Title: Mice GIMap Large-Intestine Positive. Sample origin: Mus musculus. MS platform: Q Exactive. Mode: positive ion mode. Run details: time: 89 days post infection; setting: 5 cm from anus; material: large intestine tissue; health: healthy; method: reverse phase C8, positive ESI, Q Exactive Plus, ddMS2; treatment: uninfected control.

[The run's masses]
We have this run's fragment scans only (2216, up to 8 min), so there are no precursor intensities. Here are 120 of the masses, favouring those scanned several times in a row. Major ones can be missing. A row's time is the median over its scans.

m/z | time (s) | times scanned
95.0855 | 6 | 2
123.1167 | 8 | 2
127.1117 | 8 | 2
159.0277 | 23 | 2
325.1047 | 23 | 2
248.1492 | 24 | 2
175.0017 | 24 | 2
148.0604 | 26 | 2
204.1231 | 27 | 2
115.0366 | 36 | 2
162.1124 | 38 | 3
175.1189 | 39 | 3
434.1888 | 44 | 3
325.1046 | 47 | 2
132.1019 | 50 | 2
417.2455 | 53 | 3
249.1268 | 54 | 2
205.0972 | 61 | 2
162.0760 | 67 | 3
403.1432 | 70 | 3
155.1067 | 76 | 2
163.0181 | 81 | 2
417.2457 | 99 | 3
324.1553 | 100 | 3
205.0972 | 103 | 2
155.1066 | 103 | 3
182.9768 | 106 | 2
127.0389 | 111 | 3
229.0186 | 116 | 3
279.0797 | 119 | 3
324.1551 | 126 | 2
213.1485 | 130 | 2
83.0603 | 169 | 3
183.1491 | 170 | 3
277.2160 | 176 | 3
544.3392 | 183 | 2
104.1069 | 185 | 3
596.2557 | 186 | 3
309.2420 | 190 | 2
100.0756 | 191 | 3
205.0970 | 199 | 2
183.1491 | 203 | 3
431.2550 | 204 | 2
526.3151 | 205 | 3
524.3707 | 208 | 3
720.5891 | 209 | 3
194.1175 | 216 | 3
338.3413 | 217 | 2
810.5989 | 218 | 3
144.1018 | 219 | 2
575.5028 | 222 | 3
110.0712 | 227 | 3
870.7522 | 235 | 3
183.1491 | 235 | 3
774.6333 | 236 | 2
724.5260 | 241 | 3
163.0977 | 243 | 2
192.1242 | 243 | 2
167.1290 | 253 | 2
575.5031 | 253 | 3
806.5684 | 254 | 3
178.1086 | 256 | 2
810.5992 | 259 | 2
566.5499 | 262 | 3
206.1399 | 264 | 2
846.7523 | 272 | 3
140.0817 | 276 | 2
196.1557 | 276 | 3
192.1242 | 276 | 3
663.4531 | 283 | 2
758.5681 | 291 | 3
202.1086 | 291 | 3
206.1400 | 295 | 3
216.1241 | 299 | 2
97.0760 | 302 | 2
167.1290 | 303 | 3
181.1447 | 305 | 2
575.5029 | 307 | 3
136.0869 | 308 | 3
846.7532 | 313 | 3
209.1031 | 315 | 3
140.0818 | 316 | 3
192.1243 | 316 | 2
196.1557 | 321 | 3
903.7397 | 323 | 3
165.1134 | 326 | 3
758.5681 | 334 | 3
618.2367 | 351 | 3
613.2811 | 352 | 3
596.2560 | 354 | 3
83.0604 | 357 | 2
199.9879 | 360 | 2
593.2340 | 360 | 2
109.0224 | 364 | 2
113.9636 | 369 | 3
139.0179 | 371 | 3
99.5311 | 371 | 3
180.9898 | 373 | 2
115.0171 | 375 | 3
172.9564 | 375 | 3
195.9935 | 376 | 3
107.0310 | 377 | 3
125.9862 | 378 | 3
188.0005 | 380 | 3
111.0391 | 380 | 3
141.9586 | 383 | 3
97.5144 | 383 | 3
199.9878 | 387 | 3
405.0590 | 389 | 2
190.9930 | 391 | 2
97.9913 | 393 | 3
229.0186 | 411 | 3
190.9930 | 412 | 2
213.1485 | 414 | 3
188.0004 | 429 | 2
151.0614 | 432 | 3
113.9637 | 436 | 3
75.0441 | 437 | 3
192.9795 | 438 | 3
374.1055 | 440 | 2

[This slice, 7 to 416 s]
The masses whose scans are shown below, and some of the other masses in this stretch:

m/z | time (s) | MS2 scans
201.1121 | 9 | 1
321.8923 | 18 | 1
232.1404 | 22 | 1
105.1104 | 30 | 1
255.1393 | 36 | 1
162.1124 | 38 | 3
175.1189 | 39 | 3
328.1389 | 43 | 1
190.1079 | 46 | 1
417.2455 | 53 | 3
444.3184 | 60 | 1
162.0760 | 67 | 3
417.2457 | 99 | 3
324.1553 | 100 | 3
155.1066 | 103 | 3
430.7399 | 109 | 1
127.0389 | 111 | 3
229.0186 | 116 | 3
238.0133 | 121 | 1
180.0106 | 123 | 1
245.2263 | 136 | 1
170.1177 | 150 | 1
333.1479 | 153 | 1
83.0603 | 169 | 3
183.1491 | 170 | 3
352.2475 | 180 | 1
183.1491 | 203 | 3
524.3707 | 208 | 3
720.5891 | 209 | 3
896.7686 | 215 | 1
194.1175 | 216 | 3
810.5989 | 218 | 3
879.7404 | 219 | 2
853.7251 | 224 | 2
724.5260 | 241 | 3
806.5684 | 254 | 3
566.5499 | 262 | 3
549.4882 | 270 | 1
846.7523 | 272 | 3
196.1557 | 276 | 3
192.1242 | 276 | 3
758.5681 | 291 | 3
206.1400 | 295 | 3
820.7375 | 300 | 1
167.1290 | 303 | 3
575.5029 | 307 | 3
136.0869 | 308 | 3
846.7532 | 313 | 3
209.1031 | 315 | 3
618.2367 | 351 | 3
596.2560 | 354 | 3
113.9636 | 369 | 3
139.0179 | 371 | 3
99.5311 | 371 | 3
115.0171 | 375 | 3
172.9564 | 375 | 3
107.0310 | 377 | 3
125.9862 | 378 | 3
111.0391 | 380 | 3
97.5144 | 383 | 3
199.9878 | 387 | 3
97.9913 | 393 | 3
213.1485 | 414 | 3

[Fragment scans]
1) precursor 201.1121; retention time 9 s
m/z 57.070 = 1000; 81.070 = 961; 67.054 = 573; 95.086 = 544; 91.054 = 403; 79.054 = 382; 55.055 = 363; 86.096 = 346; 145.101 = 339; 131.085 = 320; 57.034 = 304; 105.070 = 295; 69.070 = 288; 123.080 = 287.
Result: Precursor loses C5H8O4 to 69.070, C6H10O4 to 55.055. Fragments with one fitting formula: 95.086 C7H11+, 81.070 C6H9+, 79.054 C6H7+, 67.054 C5H7+, 57.070 C4H9+.

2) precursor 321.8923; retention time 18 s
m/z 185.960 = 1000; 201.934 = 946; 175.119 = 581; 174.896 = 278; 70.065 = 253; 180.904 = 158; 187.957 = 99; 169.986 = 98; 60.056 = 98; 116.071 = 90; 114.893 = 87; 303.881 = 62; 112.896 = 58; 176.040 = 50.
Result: Reads as inorganic or metal-containing ion. Estimated probability 0.80.

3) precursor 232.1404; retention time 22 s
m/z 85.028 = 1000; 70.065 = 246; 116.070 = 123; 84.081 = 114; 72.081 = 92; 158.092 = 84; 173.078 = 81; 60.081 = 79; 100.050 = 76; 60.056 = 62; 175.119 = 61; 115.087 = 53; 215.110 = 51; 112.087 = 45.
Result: Fragment formulas: 116.070 C5H10NO2+, 85.028 C4H5O2+, 70.065 C4H8N+. Ion C8H18N5O3+, likely [M+H]+ of C8H17N5O3; structure open. Estimated probability 0.96. Likely class: Carboxylic acids and derivatives.
Structure candidates for C8H17N5O3 [M+H]+, most likely first:
  Gly-Arg, N=C(N)NCCCC(NC(=O)CN)C(=O)O, p=47%
  Arginylglycine, N=C(N)NCCCC(N)C(=O)NCC(=O)O, p=4%
  other, p=49%

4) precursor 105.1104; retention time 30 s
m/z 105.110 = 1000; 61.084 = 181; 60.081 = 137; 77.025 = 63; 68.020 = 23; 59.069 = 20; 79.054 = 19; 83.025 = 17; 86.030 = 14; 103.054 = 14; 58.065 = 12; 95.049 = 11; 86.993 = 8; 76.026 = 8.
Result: Precursor loses C2H6O to 59.069. Tentative composition C5H14NO+. What was isolated is the M+1 isotope of that ion.

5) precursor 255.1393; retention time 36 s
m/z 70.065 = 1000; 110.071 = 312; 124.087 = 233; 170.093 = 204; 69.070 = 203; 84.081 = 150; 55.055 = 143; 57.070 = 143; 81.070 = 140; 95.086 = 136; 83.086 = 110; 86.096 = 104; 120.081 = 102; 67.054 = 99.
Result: Fragments with one fitting formula: 124.087 C6H10N3+, 110.071 C5H8N3+, 69.070 C5H9+, 57.070 C4H9+, 55.055 C4H7+.

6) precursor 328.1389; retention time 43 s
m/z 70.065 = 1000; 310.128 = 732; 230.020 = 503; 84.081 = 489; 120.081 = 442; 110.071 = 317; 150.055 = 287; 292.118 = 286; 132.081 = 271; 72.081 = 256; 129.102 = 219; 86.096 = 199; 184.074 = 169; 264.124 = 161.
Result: Fragments: 310.128 C15H20NO6+, 120.081 C8H10N+, 84.081 C5H10N+, 70.065 C4H8N+. Tentative composition C15H22NO7+. Estimated probability 0.84.

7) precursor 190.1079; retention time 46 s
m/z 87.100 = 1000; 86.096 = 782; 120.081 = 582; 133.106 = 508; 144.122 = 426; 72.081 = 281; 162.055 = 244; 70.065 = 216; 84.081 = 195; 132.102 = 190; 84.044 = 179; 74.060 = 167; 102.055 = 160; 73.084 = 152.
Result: Tentative composition C8H16NO4+.

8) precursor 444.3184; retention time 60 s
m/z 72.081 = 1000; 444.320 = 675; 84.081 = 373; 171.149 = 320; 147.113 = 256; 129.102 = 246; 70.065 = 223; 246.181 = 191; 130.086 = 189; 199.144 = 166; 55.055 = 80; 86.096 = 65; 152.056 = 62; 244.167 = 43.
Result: Assigned product ions: 171.149 C9H19N2O+, 147.113 C6H15N2O2+, 84.081 C5H10N+, 72.081 C4H10N+. Ion C21H42N5O5+, likely [M+H]+ of C21H41N5O5; structure open. Estimated probability 0.97. Likely class: Polypeptides.
Structure candidates for C21H41N5O5 [M+H]+, most likely first:
  CC(C)C(N)C(=O)NC(C(=O)NC(C(=O)NC(CCCCN)C(=O)O)C(C)C)C(C)C (in silico), p=16%
  other, p=84%

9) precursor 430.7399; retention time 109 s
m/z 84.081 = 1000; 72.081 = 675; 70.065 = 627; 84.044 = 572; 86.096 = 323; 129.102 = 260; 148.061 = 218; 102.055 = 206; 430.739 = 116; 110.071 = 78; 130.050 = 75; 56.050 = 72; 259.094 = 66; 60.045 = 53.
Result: Fragments with one fitting formula: 86.096 C5H12N+, 84.081 C5H10N+, 84.044 C4H6NO+, 72.081 C4H10N+, 70.065 C4H8N+.

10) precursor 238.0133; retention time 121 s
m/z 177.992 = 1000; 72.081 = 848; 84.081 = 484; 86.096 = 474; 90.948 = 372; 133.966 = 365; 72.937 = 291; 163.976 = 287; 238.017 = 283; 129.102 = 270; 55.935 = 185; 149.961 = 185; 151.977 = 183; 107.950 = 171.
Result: Reads as inorganic or metal-containing ion. Estimated probability 0.80.

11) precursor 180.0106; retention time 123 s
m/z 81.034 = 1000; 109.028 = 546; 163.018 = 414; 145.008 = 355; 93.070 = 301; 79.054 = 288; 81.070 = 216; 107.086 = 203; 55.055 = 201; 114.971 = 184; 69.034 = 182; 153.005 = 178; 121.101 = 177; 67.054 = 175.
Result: Fragments with one fitting formula: 81.034 C5H5O+.

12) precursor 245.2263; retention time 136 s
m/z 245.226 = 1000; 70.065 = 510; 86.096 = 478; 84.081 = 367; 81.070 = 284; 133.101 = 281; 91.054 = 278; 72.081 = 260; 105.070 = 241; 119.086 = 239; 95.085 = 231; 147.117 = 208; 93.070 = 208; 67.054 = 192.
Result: Fragments with one fitting formula: 133.101 C10H13+, 119.086 C9H11+, 105.070 C8H9+, 91.054 C7H7+, 81.070 C6H9+.

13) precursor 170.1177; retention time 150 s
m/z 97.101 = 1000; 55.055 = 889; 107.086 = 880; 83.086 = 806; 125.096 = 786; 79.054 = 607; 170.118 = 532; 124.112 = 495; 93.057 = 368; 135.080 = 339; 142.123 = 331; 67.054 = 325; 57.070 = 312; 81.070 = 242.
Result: Peaks explained: 125.096 C8H13O+, 107.086 C8H11+, 97.101 C7H13+, 83.086 C6H11+, 79.054 C6H7+, 55.055 C4H7+. Composition C9H16NO2+; not identified further. Estimated probability 1.00.

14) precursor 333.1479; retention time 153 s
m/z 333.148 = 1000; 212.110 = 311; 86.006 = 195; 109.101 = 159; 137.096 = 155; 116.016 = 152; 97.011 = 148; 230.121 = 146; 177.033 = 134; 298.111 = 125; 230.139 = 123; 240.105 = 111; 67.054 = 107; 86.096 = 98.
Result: Peaks explained: 212.110 C11H18NOS+, 137.096 C9H13O+, 109.101 C8H13+, 86.006 C3H4NS+. Composition C14H25N2O5S+; not identified further. Estimated probability 0.96. Likely class: Carboxylic acids and derivatives.

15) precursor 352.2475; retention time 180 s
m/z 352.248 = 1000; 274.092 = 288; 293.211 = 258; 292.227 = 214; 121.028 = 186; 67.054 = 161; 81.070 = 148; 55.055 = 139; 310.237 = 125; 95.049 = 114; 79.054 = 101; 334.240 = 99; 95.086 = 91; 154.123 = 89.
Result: Precursor loses C2H2O to 310.237, C2H4O2 to 292.227. Fragment formulas: 293.211 C18H29O3+, 292.227 C18H30NO2+, 121.028 C7H5O2+. Tentative composition C20H34NO4+. Estimated probability 0.69.

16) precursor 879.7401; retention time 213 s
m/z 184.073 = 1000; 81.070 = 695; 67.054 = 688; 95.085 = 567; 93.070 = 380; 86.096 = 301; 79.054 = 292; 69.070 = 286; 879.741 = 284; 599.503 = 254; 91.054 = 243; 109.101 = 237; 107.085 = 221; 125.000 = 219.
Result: Fragments with one fitting formula: 95.085 C7H11+, 93.070 C7H9+, 86.096 C5H12N+, 81.070 C6H9+, 67.054 C5H7+.

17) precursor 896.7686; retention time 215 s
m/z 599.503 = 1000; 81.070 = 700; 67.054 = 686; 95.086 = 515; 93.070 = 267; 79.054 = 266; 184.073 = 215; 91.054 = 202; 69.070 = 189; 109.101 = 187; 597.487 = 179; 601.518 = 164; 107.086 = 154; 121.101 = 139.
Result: Peaks explained: 599.503 C39H67O4+, 95.086 C7H11+, 81.070 C6H9+, 67.054 C5H7+. Lipid: TG 54:6 (C57H98O6, [M+NH4]+). Sum composition; the individual chains are not resolved.

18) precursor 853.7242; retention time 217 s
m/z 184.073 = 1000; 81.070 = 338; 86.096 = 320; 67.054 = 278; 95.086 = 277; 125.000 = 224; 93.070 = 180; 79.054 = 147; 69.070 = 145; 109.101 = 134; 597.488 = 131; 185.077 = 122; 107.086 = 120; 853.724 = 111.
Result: Fragments with one fitting formula: 95.086 C7H11+, 93.070 C7H9+, 86.096 C5H12N+, 81.070 C6H9+, 67.054 C5H7+.

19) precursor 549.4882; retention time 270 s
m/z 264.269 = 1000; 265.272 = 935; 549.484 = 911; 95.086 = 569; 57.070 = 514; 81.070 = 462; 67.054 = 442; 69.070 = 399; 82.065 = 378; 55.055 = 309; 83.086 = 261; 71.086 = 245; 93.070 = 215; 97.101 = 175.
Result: Fragments with one fitting formula: 95.086 C7H11+, 81.070 C6H9+, 69.070 C5H9+, 67.054 C5H7+, 57.070 C4H9+.

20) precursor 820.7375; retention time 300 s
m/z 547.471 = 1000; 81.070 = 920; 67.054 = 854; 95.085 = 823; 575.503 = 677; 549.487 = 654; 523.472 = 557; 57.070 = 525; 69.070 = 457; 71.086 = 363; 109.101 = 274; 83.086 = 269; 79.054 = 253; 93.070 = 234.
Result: Peaks explained: 547.471 C35H63O4+, 95.085 C7H11+, 81.070 C6H9+, 67.054 C5H7+. Level 3: TG 48:2 | C51H94O6 | [M+NH4]+.

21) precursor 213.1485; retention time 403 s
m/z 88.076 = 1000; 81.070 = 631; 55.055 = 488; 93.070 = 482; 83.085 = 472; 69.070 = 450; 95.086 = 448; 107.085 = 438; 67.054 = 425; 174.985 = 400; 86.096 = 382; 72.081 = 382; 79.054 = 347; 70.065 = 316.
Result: Fragments with one fitting formula: 93.070 C7H9+, 83.085 C6H11+, 81.070 C6H9+, 69.070 C5H9+, 55.055 C4H7+.

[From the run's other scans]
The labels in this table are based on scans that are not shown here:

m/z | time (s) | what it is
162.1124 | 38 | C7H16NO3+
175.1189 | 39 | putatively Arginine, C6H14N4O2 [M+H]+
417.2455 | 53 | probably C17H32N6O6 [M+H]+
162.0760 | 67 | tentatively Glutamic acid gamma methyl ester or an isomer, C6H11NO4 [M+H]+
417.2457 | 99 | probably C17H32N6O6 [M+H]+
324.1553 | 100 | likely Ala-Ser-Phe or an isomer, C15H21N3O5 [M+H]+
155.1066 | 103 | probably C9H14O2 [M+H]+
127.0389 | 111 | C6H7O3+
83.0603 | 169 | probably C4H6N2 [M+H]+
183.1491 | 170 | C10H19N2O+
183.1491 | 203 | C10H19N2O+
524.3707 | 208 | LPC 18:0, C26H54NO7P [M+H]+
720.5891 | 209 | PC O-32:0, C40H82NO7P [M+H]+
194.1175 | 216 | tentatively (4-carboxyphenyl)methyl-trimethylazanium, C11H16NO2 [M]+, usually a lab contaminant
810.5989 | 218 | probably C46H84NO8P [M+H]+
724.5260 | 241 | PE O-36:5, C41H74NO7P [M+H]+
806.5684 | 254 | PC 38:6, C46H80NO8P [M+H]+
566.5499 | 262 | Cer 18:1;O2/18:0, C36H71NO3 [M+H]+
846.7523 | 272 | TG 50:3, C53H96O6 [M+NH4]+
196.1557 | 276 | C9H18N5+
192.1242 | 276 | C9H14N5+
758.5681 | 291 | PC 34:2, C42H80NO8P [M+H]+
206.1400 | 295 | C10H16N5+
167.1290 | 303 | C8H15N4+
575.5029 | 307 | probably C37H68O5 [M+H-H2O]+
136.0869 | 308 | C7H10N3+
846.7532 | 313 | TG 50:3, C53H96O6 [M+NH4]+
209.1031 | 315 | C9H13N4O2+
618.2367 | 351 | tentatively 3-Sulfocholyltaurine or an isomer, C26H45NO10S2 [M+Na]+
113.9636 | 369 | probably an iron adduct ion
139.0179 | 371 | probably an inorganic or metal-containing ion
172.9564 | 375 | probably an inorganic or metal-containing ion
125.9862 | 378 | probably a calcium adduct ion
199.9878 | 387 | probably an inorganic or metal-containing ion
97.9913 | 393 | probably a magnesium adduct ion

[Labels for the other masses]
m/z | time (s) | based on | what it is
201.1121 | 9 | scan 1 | unassigned
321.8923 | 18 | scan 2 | probably an inorganic or metal-containing ion
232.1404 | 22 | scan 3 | probably C8H17N5O3 [M+H]+
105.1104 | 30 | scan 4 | perhaps an isotope peak of C5H14NO+
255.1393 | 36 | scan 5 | unassigned
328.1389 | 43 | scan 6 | tentatively C15H22NO7+
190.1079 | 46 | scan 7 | tentatively C8H16NO4+
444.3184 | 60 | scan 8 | probably C21H41N5O5 [M+H]+
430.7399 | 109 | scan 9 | unassigned
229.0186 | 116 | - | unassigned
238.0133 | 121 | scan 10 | probably an inorganic or metal-containing ion
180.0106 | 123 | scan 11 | unassigned
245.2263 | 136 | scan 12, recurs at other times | unassigned (perhaps background, or a peak's tail)
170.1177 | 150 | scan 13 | C9H16NO2+
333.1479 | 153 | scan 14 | C14H25N2O5S+
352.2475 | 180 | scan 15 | tentatively C20H34NO4+
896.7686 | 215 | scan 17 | TG 54:6, C57H98O6 [M+NH4]+
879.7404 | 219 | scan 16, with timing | probably [M+H]+ of the molecule that gives 896.7686 (TG 54:6)
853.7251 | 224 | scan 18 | unassigned
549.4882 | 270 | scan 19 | unassigned
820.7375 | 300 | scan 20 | TG 48:2, C51H94O6 [M+NH4]+
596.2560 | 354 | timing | probably [M+H]+ of the molecule that gives 618.2367 (tentatively 3-Sulfocholyltaurine or an isomer)
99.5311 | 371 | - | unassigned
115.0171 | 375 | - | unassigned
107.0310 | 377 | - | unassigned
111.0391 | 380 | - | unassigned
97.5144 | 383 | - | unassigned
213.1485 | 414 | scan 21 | unassigned

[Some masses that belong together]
- At 215 s, 2 masses probably come from one molecule, TG 54:6 (C57H98O6): 896.7686 [M+NH4]+ and 879.7404 [M+H]+.
- At 351 s, 2 masses probably come from one molecule, tentatively 3-Sulfocholyltaurine or an isomer (C26H45NO10S2): 618.2367 [M+Na]+ and 596.2560 [M+H]+.